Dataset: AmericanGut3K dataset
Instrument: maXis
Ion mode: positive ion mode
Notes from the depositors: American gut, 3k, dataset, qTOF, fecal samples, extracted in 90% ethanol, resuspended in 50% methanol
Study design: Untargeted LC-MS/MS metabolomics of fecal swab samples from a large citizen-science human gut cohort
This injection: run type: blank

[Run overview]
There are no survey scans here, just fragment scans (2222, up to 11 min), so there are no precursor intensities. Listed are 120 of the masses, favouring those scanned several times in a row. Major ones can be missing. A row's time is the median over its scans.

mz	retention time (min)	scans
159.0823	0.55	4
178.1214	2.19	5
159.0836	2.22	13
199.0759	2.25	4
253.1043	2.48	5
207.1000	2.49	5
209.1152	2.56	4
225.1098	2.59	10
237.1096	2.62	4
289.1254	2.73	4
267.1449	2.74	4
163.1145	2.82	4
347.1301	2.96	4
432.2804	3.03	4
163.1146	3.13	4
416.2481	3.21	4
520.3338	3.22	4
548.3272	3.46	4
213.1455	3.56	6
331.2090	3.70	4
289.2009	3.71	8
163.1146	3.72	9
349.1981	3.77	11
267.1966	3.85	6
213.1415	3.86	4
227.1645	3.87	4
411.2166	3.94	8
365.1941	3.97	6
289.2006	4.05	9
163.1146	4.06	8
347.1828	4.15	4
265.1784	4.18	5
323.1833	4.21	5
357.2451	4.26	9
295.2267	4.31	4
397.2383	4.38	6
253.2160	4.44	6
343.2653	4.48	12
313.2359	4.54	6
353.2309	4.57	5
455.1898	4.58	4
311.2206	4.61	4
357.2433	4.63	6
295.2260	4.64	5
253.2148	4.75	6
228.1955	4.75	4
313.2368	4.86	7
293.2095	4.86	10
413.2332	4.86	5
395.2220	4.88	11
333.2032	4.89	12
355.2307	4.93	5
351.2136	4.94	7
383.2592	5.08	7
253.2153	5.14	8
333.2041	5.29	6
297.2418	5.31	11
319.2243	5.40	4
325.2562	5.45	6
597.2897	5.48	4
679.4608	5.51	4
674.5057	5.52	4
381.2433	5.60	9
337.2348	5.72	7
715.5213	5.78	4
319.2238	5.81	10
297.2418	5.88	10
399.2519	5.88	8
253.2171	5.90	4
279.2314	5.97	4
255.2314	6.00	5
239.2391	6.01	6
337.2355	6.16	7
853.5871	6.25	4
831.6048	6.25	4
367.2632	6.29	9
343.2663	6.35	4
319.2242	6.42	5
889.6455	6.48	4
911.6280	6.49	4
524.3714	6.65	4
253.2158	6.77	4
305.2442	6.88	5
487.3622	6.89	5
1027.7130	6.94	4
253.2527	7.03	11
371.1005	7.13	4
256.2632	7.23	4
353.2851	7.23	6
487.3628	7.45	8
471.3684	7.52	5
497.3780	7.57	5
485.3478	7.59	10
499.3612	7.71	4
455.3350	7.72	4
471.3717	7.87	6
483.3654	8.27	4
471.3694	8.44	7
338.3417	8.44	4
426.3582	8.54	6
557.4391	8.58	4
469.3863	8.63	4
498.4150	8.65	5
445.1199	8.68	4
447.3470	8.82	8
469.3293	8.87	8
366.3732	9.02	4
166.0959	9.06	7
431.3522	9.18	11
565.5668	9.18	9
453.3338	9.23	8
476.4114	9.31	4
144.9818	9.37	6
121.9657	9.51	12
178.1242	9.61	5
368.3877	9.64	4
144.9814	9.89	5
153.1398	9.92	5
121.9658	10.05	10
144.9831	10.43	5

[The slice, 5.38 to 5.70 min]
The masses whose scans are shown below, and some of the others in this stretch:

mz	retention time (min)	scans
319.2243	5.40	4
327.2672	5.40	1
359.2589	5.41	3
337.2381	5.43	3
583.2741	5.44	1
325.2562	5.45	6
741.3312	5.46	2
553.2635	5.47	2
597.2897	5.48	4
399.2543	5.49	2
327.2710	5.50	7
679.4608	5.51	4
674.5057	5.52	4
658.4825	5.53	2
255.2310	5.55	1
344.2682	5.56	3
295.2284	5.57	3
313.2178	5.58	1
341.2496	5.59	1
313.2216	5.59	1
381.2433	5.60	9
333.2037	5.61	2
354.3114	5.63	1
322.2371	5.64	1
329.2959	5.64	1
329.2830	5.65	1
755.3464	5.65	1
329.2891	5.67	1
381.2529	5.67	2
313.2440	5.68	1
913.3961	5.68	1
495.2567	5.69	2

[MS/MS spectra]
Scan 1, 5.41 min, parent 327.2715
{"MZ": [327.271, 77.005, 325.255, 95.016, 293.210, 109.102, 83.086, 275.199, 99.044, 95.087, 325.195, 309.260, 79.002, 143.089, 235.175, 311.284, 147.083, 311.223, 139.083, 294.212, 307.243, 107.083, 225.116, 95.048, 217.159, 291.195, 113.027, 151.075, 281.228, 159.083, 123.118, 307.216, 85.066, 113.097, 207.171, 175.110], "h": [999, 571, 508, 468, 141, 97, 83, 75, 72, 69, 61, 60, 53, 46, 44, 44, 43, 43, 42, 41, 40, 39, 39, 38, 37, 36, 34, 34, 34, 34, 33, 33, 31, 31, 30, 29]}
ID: Mass differences fit H2O to 309.260. Small ions: 113.097 C7H13O+, 109.102 C8H13+.

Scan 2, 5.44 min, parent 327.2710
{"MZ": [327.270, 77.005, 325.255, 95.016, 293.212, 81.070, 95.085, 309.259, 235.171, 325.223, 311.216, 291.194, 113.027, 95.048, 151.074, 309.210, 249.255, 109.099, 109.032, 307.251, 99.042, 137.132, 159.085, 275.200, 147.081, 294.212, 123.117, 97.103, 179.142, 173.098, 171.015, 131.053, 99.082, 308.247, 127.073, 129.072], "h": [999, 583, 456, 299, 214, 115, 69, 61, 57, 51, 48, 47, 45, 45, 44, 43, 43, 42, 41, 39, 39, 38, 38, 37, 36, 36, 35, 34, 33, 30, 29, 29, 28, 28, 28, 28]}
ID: Mass differences fit H2O to 309.259. Small ions: 137.132 C10H17+, 123.117 C9H15+, 95.085 C7H11+, 81.070 C6H9+.

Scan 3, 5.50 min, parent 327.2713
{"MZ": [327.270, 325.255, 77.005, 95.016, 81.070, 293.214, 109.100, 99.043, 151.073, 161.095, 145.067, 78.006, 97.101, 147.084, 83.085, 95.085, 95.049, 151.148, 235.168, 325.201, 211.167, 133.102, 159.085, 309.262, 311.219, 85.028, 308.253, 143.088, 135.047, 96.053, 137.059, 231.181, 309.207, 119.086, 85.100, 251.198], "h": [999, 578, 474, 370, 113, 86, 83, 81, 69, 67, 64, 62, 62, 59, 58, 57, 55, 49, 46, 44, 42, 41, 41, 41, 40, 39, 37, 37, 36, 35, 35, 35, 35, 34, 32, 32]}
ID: Small ions: 151.148 C11H19+, 119.086 C9H11+, 109.100 C8H13+, 97.101 C7H13+, 95.085 C7H11+, 95.049 C6H7O+, 85.028 C4H5O2+, 83.085 C6H11+, 81.070 C6H9+.

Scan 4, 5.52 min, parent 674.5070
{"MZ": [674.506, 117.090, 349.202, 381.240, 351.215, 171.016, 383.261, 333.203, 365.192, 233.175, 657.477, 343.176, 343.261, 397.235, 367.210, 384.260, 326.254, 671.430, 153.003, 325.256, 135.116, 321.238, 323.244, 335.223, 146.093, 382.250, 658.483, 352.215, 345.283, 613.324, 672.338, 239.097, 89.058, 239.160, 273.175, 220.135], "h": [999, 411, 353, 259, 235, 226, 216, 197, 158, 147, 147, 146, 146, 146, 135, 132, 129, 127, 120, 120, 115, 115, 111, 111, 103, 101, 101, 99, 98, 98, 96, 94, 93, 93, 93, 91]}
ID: Best ion formula, uncertain: C33H72NO12+. This scan alone may not settle the call.

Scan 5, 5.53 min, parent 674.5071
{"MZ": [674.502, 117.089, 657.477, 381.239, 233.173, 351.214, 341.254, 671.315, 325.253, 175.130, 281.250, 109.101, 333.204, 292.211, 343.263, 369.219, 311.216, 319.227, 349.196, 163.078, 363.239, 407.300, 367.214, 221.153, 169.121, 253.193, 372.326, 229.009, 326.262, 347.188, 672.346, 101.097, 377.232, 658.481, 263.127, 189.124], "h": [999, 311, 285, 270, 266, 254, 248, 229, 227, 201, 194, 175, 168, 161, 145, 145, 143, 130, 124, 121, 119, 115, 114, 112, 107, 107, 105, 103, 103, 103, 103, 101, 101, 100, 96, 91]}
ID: Best ion formula, uncertain: C33H72NO12+. This scan alone may not settle the call.

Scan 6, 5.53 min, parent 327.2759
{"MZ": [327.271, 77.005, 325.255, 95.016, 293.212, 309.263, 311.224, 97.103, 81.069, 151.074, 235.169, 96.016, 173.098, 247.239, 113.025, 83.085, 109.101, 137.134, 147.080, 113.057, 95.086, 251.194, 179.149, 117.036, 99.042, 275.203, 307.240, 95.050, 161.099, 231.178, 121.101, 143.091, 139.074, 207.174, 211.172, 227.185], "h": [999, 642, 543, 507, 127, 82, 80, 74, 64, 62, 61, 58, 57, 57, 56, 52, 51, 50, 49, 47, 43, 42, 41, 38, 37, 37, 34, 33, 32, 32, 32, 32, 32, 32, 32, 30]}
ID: Small ions: 109.101 C8H13+, 95.086 C7H11+, 95.050 C6H7O+, 83.085 C6H11+.

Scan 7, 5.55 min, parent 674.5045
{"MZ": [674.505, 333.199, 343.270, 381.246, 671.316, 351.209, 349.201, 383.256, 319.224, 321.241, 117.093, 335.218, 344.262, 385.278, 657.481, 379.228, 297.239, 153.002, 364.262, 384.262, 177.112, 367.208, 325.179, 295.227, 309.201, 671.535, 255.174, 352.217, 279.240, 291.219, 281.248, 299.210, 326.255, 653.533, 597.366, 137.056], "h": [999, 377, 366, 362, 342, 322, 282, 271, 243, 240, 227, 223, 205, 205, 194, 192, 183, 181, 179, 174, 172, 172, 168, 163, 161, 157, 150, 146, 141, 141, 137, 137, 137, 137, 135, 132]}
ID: Best ion formula, uncertain: C33H72NO12+. This scan alone may not settle the call.

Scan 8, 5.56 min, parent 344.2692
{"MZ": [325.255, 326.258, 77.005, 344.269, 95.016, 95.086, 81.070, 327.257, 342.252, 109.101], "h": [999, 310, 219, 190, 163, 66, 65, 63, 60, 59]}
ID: Small ions: 109.101 C8H13+, 95.086 C7H11+, 81.070 C6H9+.

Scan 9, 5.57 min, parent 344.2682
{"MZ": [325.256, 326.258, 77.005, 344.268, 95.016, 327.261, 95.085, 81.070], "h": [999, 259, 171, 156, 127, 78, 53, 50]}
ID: Small ions: 95.085 C7H11+, 81.070 C6H9+.

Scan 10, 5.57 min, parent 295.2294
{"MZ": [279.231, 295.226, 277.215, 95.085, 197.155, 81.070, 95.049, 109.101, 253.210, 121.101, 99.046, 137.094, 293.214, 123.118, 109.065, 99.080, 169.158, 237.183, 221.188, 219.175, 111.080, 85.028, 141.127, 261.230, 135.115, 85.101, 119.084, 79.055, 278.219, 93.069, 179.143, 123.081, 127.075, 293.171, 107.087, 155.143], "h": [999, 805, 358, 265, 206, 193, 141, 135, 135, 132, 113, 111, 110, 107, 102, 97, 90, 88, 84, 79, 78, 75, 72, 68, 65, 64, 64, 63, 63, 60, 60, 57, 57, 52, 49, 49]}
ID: Best ion formula, uncertain: C18H31O3+.

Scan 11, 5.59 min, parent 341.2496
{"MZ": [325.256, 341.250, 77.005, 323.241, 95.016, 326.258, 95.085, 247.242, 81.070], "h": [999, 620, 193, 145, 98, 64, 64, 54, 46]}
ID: Likely formula C20H36O2S ([M+H]+, ion C20H37O2S+).

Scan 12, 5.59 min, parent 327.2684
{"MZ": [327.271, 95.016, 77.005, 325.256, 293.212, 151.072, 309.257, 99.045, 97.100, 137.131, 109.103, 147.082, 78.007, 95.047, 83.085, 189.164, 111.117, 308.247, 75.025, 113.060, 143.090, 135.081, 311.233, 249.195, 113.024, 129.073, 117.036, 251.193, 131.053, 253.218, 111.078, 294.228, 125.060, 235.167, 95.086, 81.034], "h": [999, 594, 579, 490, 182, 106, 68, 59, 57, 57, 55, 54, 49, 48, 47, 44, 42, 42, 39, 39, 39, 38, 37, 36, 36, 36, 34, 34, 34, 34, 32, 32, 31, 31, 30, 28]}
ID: Mass differences fit H2O to 309.257. Small ions: 135.081 C9H11O+, 113.060 C6H9O2+, 113.024 C5H5O3+, 111.117 C8H15+, 97.100 C7H13+, 83.085 C6H11+.

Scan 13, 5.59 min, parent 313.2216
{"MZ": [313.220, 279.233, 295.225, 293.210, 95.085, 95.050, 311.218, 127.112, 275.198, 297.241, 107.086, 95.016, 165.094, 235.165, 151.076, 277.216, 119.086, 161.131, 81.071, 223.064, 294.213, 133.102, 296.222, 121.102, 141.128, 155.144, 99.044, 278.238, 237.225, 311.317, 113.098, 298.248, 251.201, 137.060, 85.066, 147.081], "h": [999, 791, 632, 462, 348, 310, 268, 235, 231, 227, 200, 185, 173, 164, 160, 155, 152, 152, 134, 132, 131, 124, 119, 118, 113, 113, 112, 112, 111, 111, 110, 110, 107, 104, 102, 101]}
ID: Mass differences fit H2S to 279.233. Small ions: 155.144 C10H19O+, 141.128 C9H17O+, 127.112 C8H15O+, 121.102 C9H13+, 107.086 C8H11+, 99.044 C5H7O2+, 95.085 C7H11+, 95.050 C6H7O+.

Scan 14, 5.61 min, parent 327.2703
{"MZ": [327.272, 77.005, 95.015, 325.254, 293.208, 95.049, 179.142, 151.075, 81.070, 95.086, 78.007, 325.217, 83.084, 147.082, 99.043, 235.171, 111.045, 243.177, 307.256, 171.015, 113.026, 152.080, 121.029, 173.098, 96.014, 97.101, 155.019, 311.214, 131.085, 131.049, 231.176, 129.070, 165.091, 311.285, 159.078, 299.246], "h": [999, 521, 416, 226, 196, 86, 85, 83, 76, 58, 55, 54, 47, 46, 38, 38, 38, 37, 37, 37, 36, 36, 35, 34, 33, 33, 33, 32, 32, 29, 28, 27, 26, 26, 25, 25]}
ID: Small ions: 111.045 C6H7O2+, 97.101 C7H13+, 95.086 C7H11+, 81.070 C6H9+.

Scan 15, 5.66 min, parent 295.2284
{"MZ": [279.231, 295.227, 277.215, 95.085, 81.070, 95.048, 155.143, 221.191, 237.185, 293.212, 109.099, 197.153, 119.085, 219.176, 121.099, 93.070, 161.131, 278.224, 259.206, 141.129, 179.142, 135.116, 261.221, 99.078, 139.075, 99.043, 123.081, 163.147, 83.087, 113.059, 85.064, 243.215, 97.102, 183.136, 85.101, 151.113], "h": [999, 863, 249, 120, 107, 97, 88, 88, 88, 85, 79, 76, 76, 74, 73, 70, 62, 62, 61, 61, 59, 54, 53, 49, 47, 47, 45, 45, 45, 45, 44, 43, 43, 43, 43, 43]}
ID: Best ion formula, uncertain: C18H31O3+.

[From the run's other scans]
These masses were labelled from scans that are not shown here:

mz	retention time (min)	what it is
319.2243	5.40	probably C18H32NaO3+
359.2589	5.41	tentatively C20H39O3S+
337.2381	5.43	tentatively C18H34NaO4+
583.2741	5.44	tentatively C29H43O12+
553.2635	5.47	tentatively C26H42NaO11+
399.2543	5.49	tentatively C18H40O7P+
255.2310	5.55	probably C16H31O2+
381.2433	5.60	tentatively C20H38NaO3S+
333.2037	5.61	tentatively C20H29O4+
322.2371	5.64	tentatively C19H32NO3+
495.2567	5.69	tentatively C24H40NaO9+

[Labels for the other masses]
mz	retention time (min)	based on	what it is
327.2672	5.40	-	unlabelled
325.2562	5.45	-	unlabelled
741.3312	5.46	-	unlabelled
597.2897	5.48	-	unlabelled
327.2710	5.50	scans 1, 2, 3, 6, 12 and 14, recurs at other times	unlabelled (perhaps background, or a peak's tail)
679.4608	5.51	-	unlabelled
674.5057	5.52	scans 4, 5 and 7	tentatively C33H72NO12+
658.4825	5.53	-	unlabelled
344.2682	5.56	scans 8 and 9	unlabelled
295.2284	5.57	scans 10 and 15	tentatively C18H31O3+
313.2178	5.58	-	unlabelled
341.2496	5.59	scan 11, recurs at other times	probably C20H36O2S [M+H]+ (perhaps background, or a peak's tail)
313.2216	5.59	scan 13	unlabelled
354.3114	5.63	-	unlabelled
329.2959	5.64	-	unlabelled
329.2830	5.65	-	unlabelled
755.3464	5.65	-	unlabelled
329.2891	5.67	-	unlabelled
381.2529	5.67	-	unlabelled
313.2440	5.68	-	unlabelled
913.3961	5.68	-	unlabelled